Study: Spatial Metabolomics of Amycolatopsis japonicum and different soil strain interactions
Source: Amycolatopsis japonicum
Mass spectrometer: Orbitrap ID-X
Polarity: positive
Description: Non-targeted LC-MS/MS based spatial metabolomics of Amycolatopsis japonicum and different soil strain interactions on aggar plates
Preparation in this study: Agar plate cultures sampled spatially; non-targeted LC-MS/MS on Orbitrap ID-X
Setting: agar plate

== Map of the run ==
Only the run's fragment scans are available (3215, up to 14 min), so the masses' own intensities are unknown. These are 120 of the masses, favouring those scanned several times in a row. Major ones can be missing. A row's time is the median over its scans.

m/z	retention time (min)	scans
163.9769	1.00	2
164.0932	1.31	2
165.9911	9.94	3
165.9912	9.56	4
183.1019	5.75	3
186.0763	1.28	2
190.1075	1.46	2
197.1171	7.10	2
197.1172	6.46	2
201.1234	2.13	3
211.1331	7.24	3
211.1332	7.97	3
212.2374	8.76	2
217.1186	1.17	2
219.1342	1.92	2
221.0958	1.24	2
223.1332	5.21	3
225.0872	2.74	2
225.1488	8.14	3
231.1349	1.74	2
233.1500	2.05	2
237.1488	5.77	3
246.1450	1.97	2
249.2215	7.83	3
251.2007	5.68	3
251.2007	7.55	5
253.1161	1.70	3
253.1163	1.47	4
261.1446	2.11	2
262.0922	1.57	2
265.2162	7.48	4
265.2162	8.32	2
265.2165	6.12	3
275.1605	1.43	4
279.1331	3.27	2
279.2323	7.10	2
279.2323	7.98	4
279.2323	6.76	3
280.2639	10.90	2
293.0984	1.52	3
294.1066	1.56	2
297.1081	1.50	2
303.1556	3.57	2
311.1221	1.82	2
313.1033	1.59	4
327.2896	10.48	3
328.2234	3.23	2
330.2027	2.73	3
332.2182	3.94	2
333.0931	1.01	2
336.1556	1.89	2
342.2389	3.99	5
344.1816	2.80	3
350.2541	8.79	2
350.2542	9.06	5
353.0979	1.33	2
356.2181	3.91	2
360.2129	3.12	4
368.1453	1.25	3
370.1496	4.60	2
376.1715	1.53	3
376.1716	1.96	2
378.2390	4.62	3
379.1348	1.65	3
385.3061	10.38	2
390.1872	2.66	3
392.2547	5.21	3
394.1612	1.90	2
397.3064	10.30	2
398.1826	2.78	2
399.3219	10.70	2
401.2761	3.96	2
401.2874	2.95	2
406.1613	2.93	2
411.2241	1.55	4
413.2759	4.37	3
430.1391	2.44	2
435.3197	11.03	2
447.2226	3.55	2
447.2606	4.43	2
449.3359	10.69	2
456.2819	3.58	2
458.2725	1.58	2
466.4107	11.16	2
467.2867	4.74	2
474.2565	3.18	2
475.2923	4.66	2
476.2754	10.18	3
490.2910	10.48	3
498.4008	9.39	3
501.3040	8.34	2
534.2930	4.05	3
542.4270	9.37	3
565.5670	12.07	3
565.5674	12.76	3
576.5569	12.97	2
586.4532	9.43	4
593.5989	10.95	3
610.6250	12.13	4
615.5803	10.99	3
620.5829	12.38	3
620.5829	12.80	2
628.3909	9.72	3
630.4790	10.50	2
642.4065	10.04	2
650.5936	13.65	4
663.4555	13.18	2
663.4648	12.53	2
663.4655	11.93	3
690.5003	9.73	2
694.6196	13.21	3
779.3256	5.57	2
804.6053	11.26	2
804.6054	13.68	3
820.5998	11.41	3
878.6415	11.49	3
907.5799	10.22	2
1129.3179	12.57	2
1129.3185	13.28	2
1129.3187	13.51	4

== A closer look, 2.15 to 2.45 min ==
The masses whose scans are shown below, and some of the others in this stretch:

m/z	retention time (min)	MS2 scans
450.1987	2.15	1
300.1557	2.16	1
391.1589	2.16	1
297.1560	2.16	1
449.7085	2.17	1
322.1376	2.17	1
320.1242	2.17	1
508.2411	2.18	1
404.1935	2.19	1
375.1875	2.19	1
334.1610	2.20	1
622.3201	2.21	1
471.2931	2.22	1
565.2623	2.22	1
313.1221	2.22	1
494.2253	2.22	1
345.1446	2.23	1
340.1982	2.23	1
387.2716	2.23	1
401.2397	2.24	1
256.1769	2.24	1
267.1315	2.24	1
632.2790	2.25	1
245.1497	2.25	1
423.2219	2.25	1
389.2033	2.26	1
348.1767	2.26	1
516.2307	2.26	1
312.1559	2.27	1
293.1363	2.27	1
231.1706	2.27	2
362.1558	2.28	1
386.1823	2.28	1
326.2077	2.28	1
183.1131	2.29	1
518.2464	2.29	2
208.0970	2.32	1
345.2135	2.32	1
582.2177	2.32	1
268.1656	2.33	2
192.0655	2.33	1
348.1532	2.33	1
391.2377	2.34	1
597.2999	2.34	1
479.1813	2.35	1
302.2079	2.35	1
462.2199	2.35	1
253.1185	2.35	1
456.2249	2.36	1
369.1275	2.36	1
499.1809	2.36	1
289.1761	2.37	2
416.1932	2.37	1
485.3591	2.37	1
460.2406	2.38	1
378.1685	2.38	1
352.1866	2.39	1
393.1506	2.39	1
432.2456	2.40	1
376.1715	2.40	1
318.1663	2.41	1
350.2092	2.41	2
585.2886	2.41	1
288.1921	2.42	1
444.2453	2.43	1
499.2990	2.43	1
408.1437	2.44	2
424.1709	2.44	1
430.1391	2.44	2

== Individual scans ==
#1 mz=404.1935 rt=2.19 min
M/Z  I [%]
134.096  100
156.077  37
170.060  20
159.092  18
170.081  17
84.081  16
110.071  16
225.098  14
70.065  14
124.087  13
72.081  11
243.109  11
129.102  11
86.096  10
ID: [M+H]+ of C19H25N5O5; a weak lead is CNC(Cc1ccccc1)C(=O)NC(CNC(Cc1c[nH]cn1)C(=O)O)C(=O)O or something close to it. Estimated probability 0.51.
Annotated peaks:
  m/z 70.065 C4H8N+
  m/z 72.081 C4H10N+
  m/z 84.081 C5H10N+
  m/z 86.096 C5H12N+
  m/z 110.071 C5H8N3+
  m/z 124.087 C6H10N3+
  m/z 129.102 C6H13N2O+
  m/z 134.096 C9H12N+
  m/z 156.077 C6H10N3O2+
  m/z 159.092 C10H11N2+
  m/z 170.060 C11H8NO+
  m/z 170.081 C8H12NO3+
  m/z 225.098 C9H13N4O3+
  m/z 243.109 C9H15N4O4+
Candidates for C19H25N5O5 [M+H]+, with the chance of each:
  CNC(Cc1ccccc1)C(=O)NC(CNC(Cc1c[nH]cn1)C(=O)O)C(=O)O 0.29
  none of these 0.71

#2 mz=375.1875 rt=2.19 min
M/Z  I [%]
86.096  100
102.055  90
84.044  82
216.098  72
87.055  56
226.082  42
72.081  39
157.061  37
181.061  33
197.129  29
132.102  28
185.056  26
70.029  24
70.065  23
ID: Ion C15H27N4O7+, likely [M+H]+ of C15H26N4O7; structure open. Estimated probability 0.96.
Annotated peaks:
  m/z 70.029 C3H4NO+
  m/z 70.065 C4H8N+
  m/z 72.081 C4H10N+
  m/z 84.044 C4H6NO+
  m/z 86.096 C5H12N+
  m/z 87.055 C3H7N2O+
  m/z 102.055 C4H8NO2+
  m/z 132.102 C6H14NO2+
  m/z 157.061 C6H9N2O3+
  m/z 181.061 C8H9N2O3+
  m/z 185.056 C7H9N2O4+
  m/z 197.129 C10H17N2O2+
  m/z 216.098 C8H14N3O4+
  m/z 226.082 C9H12N3O4+
Candidates for C15H26N4O7 [M+H]+, with the chance of each:
  Asn-Glu-Ile, CCC(C)C(NC(=O)C(CCC(=O)O)NC(=O)C(N)CC(N)=O)C(=O)O 0.09
  Asn-Glu-Leu, CC(C)CC(NC(=O)C(CCC(=O)O)NC(=O)C(N)CC(N)=O)C(=O)O 0.06
  none of these 0.85

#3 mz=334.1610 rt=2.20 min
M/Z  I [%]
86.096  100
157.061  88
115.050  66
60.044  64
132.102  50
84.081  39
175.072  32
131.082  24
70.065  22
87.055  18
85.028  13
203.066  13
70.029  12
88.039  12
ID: Ion C13H24N3O7+, likely [M+H]+ of C13H23N3O7; structure open. Estimated probability 0.95. Likely class: Polypeptides.
Annotated peaks:
  m/z 60.044 C2H6NO+
  m/z 70.029 C3H4NO+
  m/z 70.065 C4H8N+
  m/z 84.081 C5H10N+
  m/z 85.028 C4H5O2+
  m/z 86.096 C5H12N+
  m/z 87.055 C3H7N2O+
  m/z 88.039 C3H6NO2+
  m/z 115.050 C4H7N2O2+
  m/z 131.082 C5H11N2O2+
  m/z 132.102 C6H14NO2+
  m/z 157.061 C6H9N2O3+
  m/z 175.072 C6H11N2O4+
  m/z 203.066 C7H11N2O5+
Candidates for C13H23N3O7 [M+H]+, with the chance of each:
  Ser-Asp-Ile, CCC(C)C(NC(=O)C(CC(=O)O)NC(=O)C(N)CO)C(=O)O 0.28
  Ser-Asp-Leu, CC(C)CC(NC(=O)C(CC(=O)O)NC(=O)C(N)CO)C(=O)O 0.04
  none of these 0.68

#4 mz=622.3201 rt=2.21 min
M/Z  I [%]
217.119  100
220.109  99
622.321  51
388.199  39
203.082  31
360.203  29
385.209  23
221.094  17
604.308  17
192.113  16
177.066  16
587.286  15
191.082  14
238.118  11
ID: Precursor loses H2O to 604.308. Formula: undetermined. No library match.

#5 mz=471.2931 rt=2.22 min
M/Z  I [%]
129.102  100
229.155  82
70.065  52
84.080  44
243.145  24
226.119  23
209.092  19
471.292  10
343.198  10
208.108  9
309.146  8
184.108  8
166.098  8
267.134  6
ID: Ion C21H39N6O6+, likely [M+H]+ of C21H38N6O6; structure open. Estimated probability 1.00.
Annotated peaks:
  m/z 70.065 C4H8N+
  m/z 84.080 C5H10N+
  m/z 129.102 C6H13N2O+
  m/z 166.098 C8H12N3O+
  m/z 184.108 C8H14N3O2+
  m/z 208.108 C10H14N3O2+
  m/z 209.092 C10H13N2O3+
  m/z 226.119 C10H16N3O3+
  m/z 229.155 C11H21N2O3+
  m/z 243.145 C10H19N4O3+
  m/z 267.134 C13H19N2O4+
  m/z 309.146 C15H21N2O5+
  m/z 343.198 C15H27N4O5+
  m/z 471.292 precursor

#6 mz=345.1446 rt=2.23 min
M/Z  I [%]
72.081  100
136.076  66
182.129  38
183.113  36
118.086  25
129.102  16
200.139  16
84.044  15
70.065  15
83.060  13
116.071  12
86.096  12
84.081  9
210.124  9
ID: [M+H]+ of C18H20N2O5; a weak lead is Tyr-Tyr, NC(Cc1ccc(O)cc1)C(=O)NC(Cc1ccc(O)cc1)C(=O)O or something close to it. Estimated probability 0.65. Likely class: Carboxylic acids and derivatives.
Annotated peaks:
  m/z 70.065 C4H8N+
  m/z 72.081 C4H10N+
  m/z 83.060 C4H7N2+
  m/z 84.044 C4H6NO+
  m/z 84.081 C5H10N+
  m/z 86.096 C5H12N+
  m/z 116.071 C5H10NO2+
  m/z 118.086 C5H12NO2+
  m/z 129.102 C6H13N2O+
  m/z 136.076 C8H10NO+
  m/z 183.113 C9H15N2O2+

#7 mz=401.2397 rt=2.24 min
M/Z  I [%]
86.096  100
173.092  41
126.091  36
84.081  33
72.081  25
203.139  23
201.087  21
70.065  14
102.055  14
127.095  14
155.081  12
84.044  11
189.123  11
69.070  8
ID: Tentative composition C18H33N4O6+. Estimated probability 0.66.
Annotated peaks:
  m/z 69.070 C5H9+
  m/z 70.065 C4H8N+
  m/z 72.081 C4H10N+
  m/z 84.044 C4H6NO+
  m/z 84.081 C5H10N+
  m/z 86.096 C5H12N+
  m/z 102.055 C4H8NO2+
  m/z 126.091 C7H12NO+
  m/z 155.081 C7H11N2O2+
  m/z 173.092 C7H13N2O3+
  m/z 189.123 C8H17N2O3+
  m/z 201.087 C8H13N2O4+
  m/z 203.139 C9H19N2O3+

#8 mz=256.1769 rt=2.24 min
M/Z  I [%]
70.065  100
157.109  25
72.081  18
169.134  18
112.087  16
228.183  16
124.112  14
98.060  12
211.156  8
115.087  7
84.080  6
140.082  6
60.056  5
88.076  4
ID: Composition C11H22N5O2+; not identified further. Another ion of the same compound would help confirm this. Estimated probability 0.94.
Annotated peaks:
  m/z 70.065 C4H8N+
  m/z 72.081 C4H10N+
  m/z 84.080 C5H10N+
  m/z 88.076 C4H10NO+
  m/z 98.060 C5H8NO+
  m/z 112.087 C5H10N3+
  m/z 115.087 C5H11N2O+
  m/z 124.112 C8H14N+
  m/z 140.082 C6H10N3O+
  m/z 157.109 C6H13N4O+
  m/z 169.134 C9H17N2O+
  m/z 228.183 C10H22N5O+

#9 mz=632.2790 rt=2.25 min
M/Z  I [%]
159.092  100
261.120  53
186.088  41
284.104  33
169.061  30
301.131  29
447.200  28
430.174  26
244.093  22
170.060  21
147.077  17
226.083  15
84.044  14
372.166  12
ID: Low-mass fragments fit 169.061 C7H9N2O3+, 159.092 C10H11N2+, 147.077 C5H11N2O3+, 84.044 C4H6NO+. Formula candidates: C35H42N3O6S+ 0.09. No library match.

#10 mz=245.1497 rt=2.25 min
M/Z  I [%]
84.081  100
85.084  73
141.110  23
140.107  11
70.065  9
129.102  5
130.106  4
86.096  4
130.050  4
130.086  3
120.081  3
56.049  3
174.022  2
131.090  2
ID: Ion C11H21N2O4+, likely [M+H]+ of C11H20N2O4; structure open. Estimated probability 0.94. Likely class: Carboxylic acids and derivatives.
Annotated peaks:
  m/z 70.065 C4H8N+
  m/z 84.081 C5H10N+
  m/z 86.096 C5H12N+
  m/z 129.102 C6H13N2O+
  m/z 140.107 C8H14NO+

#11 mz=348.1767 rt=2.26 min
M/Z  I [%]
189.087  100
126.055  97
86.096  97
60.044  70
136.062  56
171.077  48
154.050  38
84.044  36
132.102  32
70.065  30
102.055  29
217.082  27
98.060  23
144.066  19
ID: [M+H]+ of C14H25N3O7; a weak lead is Ser-Glu-Ile, CCC(C)C(NC(=O)C(CCC(=O)O)NC(=O)C(N)CO)C(=O)O or something close to it. Estimated probability 0.51.
Annotated peaks:
  m/z 60.044 C2H6NO+
  m/z 70.065 C4H8N+
  m/z 84.044 C4H6NO+
  m/z 86.096 C5H12N+
  m/z 98.060 C5H8NO+
  m/z 102.055 C4H8NO2+
  m/z 126.055 C6H8NO2+
  m/z 132.102 C6H14NO2+
  m/z 144.066 C6H10NO3+
  m/z 154.050 C7H8NO3+
  m/z 171.077 C7H11N2O3+
  m/z 189.087 C7H13N2O4+
  m/z 217.082 C8H13N2O5+
Candidates for C14H25N3O7 [M+H]+, with the chance of each:
  Ser-Glu-Ile, CCC(C)C(NC(=O)C(CCC(=O)O)NC(=O)C(N)CO)C(=O)O 0.12
  Ser-Glu-Leu, CC(C)CC(NC(=O)C(CCC(=O)O)NC(=O)C(N)CO)C(=O)O 0.12
  none of these 0.76

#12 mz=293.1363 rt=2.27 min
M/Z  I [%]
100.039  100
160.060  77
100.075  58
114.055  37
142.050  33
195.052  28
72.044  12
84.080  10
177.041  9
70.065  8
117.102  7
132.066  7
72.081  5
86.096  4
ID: Tentative composition C14H22NaO5+. This spectrum alone may not be enough to confirm it. Some main peaks are unassigned, so the spectrum may be mixed.

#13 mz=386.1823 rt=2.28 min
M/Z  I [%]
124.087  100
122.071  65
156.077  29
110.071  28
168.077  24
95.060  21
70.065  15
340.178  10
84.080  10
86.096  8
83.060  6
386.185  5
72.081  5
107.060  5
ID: Tentative composition C19H24N5O4+. Estimated probability 0.83.
Annotated peaks:
  m/z 70.065 C4H8N+
  m/z 72.081 C4H10N+
  m/z 83.060 C4H7N2+
  m/z 84.080 C5H10N+
  m/z 86.096 C5H12N+
  m/z 95.060 C5H7N2+
  m/z 107.060 C6H7N2+
  m/z 110.071 C5H8N3+
  m/z 122.071 C6H8N3+
  m/z 124.087 C6H10N3+
  m/z 156.077 C6H10N3O2+
  m/z 168.077 C7H10N3O2+
  m/z 340.178 C18H22N5O2+
  m/z 386.185 precursor

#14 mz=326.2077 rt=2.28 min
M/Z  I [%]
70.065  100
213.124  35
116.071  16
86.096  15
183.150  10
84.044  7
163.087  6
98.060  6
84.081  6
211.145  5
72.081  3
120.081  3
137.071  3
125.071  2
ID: [M+H]+ of C16H27N3O4; a weak lead is Ile-Pro-Pro, CCC(C)C(N)C(=O)N1CCCC1C(=O)N1CCCC1C(=O)O or something close to it. Estimated probability 0.56. Likely class: Polypeptides.
Annotated peaks:
  m/z 70.065 C4H8N+
  m/z 84.044 C4H6NO+
  m/z 84.081 C5H10N+
  m/z 86.096 C5H12N+
  m/z 98.060 C5H8NO+
  m/z 116.071 C5H10NO2+
  m/z 163.087 C9H11N2O+
  m/z 183.150 C10H19N2O+
  m/z 211.145 C11H19N2O2+
  m/z 213.124 C10H17N2O3+

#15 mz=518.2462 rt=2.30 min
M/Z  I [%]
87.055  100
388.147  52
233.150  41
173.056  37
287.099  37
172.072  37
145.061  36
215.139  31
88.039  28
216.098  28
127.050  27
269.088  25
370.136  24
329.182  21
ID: Low-mass fragments fit 173.056 C6H9N2O4+, 145.061 C5H9N2O3+, 127.050 C5H7N2O2+, 88.039 C3H6NO2+, 87.055 C3H7N2O+. Formula: undetermined. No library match.

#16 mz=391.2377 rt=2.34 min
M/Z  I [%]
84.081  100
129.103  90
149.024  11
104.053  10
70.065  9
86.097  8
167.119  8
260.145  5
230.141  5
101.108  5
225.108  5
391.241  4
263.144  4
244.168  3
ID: [M+H]+ of C17H34N4O4S; a weak lead is Leu-Lys-Met, CSCCC(NC(=O)C(CCCCN)NC(=O)C(N)CC(C)C)C(=O)O or something close to it. Estimated probability 0.51. Likely class: Polypeptides.
Annotated peaks:
  m/z 70.065 C4H8N+
  m/z 84.081 C5H10N+
  m/z 86.097 C5H12N+
  m/z 101.108 C5H13N2+
  m/z 104.053 C4H10NS+
  m/z 129.103 C6H13N2O+
  m/z 391.241 precursor

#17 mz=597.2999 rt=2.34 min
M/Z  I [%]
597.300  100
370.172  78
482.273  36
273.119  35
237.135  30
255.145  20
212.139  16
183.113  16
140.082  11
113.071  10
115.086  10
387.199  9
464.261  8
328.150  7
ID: Tentative composition C25H41N8O9+. Another ion of the same compound would help confirm this. Estimated probability 0.53.
Annotated peaks:
  m/z 113.071 C5H9N2O+
  m/z 115.086 C5H11N2O+
  m/z 140.082 C6H10N3O+
  m/z 183.113 C9H15N2O2+
  m/z 212.139 C10H18N3O2+
  m/z 237.135 C11H17N4O2+
  m/z 255.145 C11H19N4O3+
  m/z 273.119 C10H17N4O5+
  m/z 328.150 C14H22N3O6+
  m/z 370.172 C15H24N5O6+
  m/z 387.199 C15H27N6O6+
  m/z 482.273 C21H36N7O6+
  m/z 597.300 precursor

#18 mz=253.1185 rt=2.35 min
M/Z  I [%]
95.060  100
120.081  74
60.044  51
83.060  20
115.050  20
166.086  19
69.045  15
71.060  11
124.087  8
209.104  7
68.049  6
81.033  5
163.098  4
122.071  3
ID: [M+H]+ of C12H16N2O4; a weak lead is Ser-phe, NC(CO)C(=O)NC(Cc1ccccc1)C(=O)O or something close to it. Estimated probability 0.66. Likely class: Carboxylic acids and derivatives.
Annotated peaks:
  m/z 60.044 C2H6NO+
  m/z 68.049 C4H6N+
  m/z 69.045 C3H5N2+
  m/z 71.060 C3H7N2+
  m/z 81.033 C5H5O+
  m/z 83.060 C4H7N2+
  m/z 95.060 C5H7N2+
  m/z 115.050 C4H7N2O2+
  m/z 120.081 C8H10N+
  m/z 166.086 C9H12NO2+

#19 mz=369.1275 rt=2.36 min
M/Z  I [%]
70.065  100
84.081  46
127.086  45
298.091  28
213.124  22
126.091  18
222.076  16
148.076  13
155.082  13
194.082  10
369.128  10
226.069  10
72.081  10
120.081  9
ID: Tentative composition C14H22N2NaO8+. Estimated probability 0.74.
Annotated peaks:
  m/z 70.065 C4H8N+
  m/z 72.081 C4H10N+
  m/z 84.081 C5H10N+
  m/z 120.081 C8H10N+
  m/z 126.091 C7H12NO+
  m/z 127.086 C6H11N2O+
  m/z 148.076 C9H10NO+
  m/z 155.082 C7H11N2O2+
  m/z 194.082 C10H12NO3+
  m/z 213.124 C10H17N2O3+
  m/z 222.076 C11H12NO4+
  m/z 226.069 C8H13NNaO5+
  m/z 298.091 C13H16NO7+
  m/z 369.128 precursor
Candidates for C14H22N2O8 [M+Na]+, with the chance of each:
  (anNAM)-A, CC(=O)NC1C2OCC(O2)C(O)C1OC(C)C(=O)NC(C)C(=O)O (in silico) 0.17
  none of these 0.83

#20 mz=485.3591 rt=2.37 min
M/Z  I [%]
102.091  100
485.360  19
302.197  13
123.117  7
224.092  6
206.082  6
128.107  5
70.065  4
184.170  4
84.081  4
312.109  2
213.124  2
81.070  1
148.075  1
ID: [M+H]+ of C26H48N2O6, probably CC1(C)CC(OC(=O)CCC(=O)OC2CC(C)(C)N(CCO)C(C)(C)C2)CC(C)(C)N1CCO. Estimated probability 0.71. Likely class: Piperidines.
Annotated peaks:
  m/z 70.065 C4H8N+
  m/z 102.091 C5H12NO+
  m/z 123.117 C9H15+
  m/z 128.107 C7H14NO+
  m/z 184.170 C11H22NO+
  m/z 206.082 C11H12NO3+
  m/z 224.092 C11H14NO4+
  m/z 302.197 C15H28NO5+
  m/z 485.360 precursor
Candidates for C26H48N2O6 [M+H]+, with the chance of each:
  CC1(C)CC(OC(=O)CCC(=O)OC2CC(C)(C)N(CCO)C(C)(C)C2)CC(C)(C)N1CCO 0.71
  CCON1C(C)(C)CC(OC(=O)CCC(=O)OC2CC(C)(C)N(OCC)C(C)(C)C2)CC1(C)C 0.04
  none of these 0.25

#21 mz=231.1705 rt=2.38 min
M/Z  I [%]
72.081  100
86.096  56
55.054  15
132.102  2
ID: [M+H]+ of C11H22N2O3; a weak lead is ValylIsoleucine, CCC(C)C(NC(=O)C(N)C(C)C)C(=O)O or something close to it. Estimated probability 0.55. Likely class: Carboxylic acids and derivatives.
Annotated peaks:
  m/z 55.054 C4H7+
  m/z 72.081 C4H10N+
  m/z 86.096 C5H12N+

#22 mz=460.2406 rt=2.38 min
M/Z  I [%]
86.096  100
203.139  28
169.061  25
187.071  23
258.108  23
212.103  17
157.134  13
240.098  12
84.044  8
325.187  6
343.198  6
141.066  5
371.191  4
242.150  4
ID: Low-mass fragments fit 169.061 C7H9N2O3+, 157.134 C8H17N2O+, 141.066 C6H9N2O2+, 86.096 C5H12N+, 84.044 C4H6NO+. Formula candidates: C19H34N5O8+ 0.27. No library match.

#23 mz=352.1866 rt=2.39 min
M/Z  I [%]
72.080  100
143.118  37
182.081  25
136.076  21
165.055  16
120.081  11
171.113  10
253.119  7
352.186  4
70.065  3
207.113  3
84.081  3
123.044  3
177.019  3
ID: [M+H]+ of C17H25N3O5; a weak lead is Val-Ala-Tyr, CC(NC(=O)C(N)C(C)C)C(=O)NC(Cc1ccc(O)cc1)C(=O)O or something close to it. Estimated probability 0.54. Likely class: Polypeptides.
Annotated peaks:
  m/z 72.080 C4H10N+
  m/z 120.081 C8H10N+
  m/z 136.076 C8H10NO+
  m/z 143.118 C7H15N2O+
  m/z 165.055 C9H9O3+
  m/z 171.113 C8H15N2O2+
  m/z 182.081 C9H12NO3+
  m/z 253.119 C12H17N2O4+
  m/z 352.186 precursor

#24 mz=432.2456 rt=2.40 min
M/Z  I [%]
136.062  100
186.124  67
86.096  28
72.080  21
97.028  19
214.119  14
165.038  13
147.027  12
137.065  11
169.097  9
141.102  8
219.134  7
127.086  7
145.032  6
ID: Low-mass fragments fit 169.097 C8H13N2O2+, 141.102 C7H13N2O+, 136.062 C5H6N5+, 127.086 C6H11N2O+, 97.028 C5H5O2+, 86.096 C5H12N+, 72.080 C4H10N+. Formula: undetermined. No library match.

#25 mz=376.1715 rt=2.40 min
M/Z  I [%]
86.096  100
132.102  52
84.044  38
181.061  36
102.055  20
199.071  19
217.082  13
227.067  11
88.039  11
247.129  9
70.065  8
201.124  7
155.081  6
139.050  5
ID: [M+H]+ of C15H25N3O8; a weak lead is Glu-Asp-Ile, CCC(C)C(NC(=O)C(CC(=O)O)NC(=O)C(N)CCC(=O)O)C(=O)O or something close to it. Estimated probability 0.52. Likely class: Polypeptides.
Annotated peaks:
  m/z 70.065 C4H8N+
  m/z 84.044 C4H6NO+
  m/z 86.096 C5H12N+
  m/z 88.039 C3H6NO2+
  m/z 102.055 C4H8NO2+
  m/z 132.102 C6H14NO2+
  m/z 139.050 C6H7N2O2+
  m/z 155.081 C7H11N2O2+
  m/z 181.061 C8H9N2O3+
  m/z 199.071 C8H11N2O4+
  m/z 201.124 C9H17N2O3+
  m/z 217.082 C8H13N2O5+
  m/z 227.067 C9H11N2O5+
  m/z 247.129 C10H19N2O5+
Candidates for C15H25N3O8 [M+H]+, with the chance of each:
  Glu-Asp-Ile, CCC(C)C(NC(=O)C(CC(=O)O)NC(=O)C(N)CCC(=O)O)C(=O)O 0.28
  Glu-Asp-Leu, CC(C)CC(NC(=O)C(CC(=O)O)NC(=O)C(N)CCC(=O)O)C(=O)O 0.05
  none of these 0.67

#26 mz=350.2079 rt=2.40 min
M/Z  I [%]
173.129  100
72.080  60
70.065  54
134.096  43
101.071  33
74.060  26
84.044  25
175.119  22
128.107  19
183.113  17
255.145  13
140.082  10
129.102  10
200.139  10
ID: Tentative composition C18H28N3O4+. Another ion of the same compound would help confirm this. Estimated probability 0.59.
Annotated peaks:
  m/z 70.065 C4H8N+
  m/z 72.080 C4H10N+
  m/z 74.060 C3H8NO+
  m/z 84.044 C4H6NO+
  m/z 101.071 C4H9N2O+
  m/z 128.107 C7H14NO+
  m/z 129.102 C6H13N2O+
  m/z 134.096 C9H12N+
  m/z 140.082 C6H10N3O+
  m/z 173.129 C8H17N2O2+
  m/z 183.113 C9H15N2O2+
  m/z 200.139 C9H18N3O2+
  m/z 255.145 C13H21NO4+•

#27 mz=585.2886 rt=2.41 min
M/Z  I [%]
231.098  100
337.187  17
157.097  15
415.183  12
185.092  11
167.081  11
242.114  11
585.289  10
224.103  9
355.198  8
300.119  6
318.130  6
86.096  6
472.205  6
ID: Low-mass fragments fit 167.081 C8H11N2O2+, 157.097 C7H13N2O2+, 86.096 C5H12N+. Formula: undetermined. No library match.

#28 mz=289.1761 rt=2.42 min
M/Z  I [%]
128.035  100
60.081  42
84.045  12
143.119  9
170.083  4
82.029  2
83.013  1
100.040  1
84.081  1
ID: Low-mass fragments fit 84.045 C4H6NO+, 60.081 C3H10N+. Formula: undetermined. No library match.

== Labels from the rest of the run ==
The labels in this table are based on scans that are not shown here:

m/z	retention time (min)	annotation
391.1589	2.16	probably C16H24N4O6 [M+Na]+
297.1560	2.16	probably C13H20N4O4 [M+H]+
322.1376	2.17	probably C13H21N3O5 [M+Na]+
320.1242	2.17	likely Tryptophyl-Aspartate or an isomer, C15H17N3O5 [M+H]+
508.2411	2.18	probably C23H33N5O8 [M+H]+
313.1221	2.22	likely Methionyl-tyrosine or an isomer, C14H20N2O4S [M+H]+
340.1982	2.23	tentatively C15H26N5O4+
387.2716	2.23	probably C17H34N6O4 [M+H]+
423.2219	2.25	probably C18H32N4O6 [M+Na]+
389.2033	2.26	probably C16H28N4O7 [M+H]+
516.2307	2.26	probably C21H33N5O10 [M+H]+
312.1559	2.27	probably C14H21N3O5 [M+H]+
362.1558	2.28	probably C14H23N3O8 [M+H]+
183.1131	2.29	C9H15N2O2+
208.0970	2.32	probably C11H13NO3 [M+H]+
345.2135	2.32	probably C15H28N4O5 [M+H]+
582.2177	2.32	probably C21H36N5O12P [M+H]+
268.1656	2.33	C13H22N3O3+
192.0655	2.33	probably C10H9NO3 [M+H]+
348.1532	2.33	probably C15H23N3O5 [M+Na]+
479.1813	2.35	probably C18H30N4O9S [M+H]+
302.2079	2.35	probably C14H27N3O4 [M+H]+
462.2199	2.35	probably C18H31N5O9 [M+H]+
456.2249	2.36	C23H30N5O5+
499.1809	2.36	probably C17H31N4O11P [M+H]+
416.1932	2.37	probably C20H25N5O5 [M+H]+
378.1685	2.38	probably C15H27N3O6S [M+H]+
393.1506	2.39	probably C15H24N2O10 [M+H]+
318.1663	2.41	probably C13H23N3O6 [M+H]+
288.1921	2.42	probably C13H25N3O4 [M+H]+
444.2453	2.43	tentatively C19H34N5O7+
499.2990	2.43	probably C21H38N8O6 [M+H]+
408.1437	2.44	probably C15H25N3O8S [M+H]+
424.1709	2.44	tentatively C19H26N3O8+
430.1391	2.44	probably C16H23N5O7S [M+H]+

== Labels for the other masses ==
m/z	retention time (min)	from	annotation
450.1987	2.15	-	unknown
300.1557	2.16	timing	probably [M+H]+ of the molecule that gives 322.1376 (C13H21N3O5)
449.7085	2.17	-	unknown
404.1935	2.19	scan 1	tentatively CNC(Cc1ccccc1)C(=O)NC(CNC(Cc1c[nH]cn1)C(=O)O)C(=O)O or an isomer, C19H25N5O5 [M+H]+
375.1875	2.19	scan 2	probably C15H26N4O7 [M+H]+
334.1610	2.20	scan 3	probably C13H23N3O7 [M+H]+
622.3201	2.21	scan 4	unknown
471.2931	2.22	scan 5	probably C21H38N6O6 [M+H]+
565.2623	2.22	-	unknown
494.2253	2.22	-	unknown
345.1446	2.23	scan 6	tentatively Tyr-Tyr or an isomer, C18H20N2O5 [M+H]+
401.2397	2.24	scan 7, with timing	probably [M+H]+ of the molecule that gives 423.2219 (C18H32N4O6)
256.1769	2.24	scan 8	probably C11H22N5O2+
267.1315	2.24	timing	probably [M+Na]+ of the molecule that gives 245.1497 (C11H20N2O4)
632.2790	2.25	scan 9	unknown
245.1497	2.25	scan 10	probably C11H20N2O4 [M+H]+
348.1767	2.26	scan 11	tentatively Ser-Glu-Ile or an isomer, C14H25N3O7 [M+H]+
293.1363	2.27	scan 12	tentatively C14H22NaO5+ (the spectrum may be mixed)
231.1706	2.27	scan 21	tentatively ValylIsoleucine or an isomer, C11H22N2O3 [M+H]+
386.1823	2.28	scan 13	tentatively C19H24N5O4+
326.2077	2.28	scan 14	tentatively Ile-Pro-Pro or an isomer, C16H27N3O4 [M+H]+
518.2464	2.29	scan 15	unknown
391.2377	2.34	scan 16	tentatively Leu-Lys-Met or an isomer, C17H34N4O4S [M+H]+
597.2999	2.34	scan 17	tentatively C25H41N8O9+
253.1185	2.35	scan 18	tentatively Ser-phe or an isomer, C12H16N2O4 [M+H]+
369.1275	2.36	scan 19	tentatively C14H22N2NaO8+
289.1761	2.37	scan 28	unknown
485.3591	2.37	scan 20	likely CC1(C)CC(OC(=O)CCC(=O)OC2CC(C)(C)N(CCO)C(C)(C)C2)CC(C)(C)N1CCO, C26H48N2O6 [M+H]+, usually a lab contaminant
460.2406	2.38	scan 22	unknown
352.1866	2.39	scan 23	tentatively Val-Ala-Tyr or an isomer, C17H25N3O5 [M+H]+
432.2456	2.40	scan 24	unknown
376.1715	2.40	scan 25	tentatively Glu-Asp-Ile or an isomer, C15H25N3O8 [M+H]+
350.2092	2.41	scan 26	tentatively C18H28N3O4+
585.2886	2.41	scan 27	unknown

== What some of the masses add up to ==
- At 2.17 min, 2 masses probably come from one molecule, C13H21N3O5: 322.1376 [M+Na]+ and 300.1557 [M+H]+.
- At 2.25 min, 2 masses probably come from one molecule, C11H20N2O4: 245.1497 [M+H]+ and 267.1315 [M+Na]+.
- At 2.25 min, 2 masses probably come from one molecule, C18H32N4O6: 423.2219 [M+Na]+ and 401.2397 [M+H]+.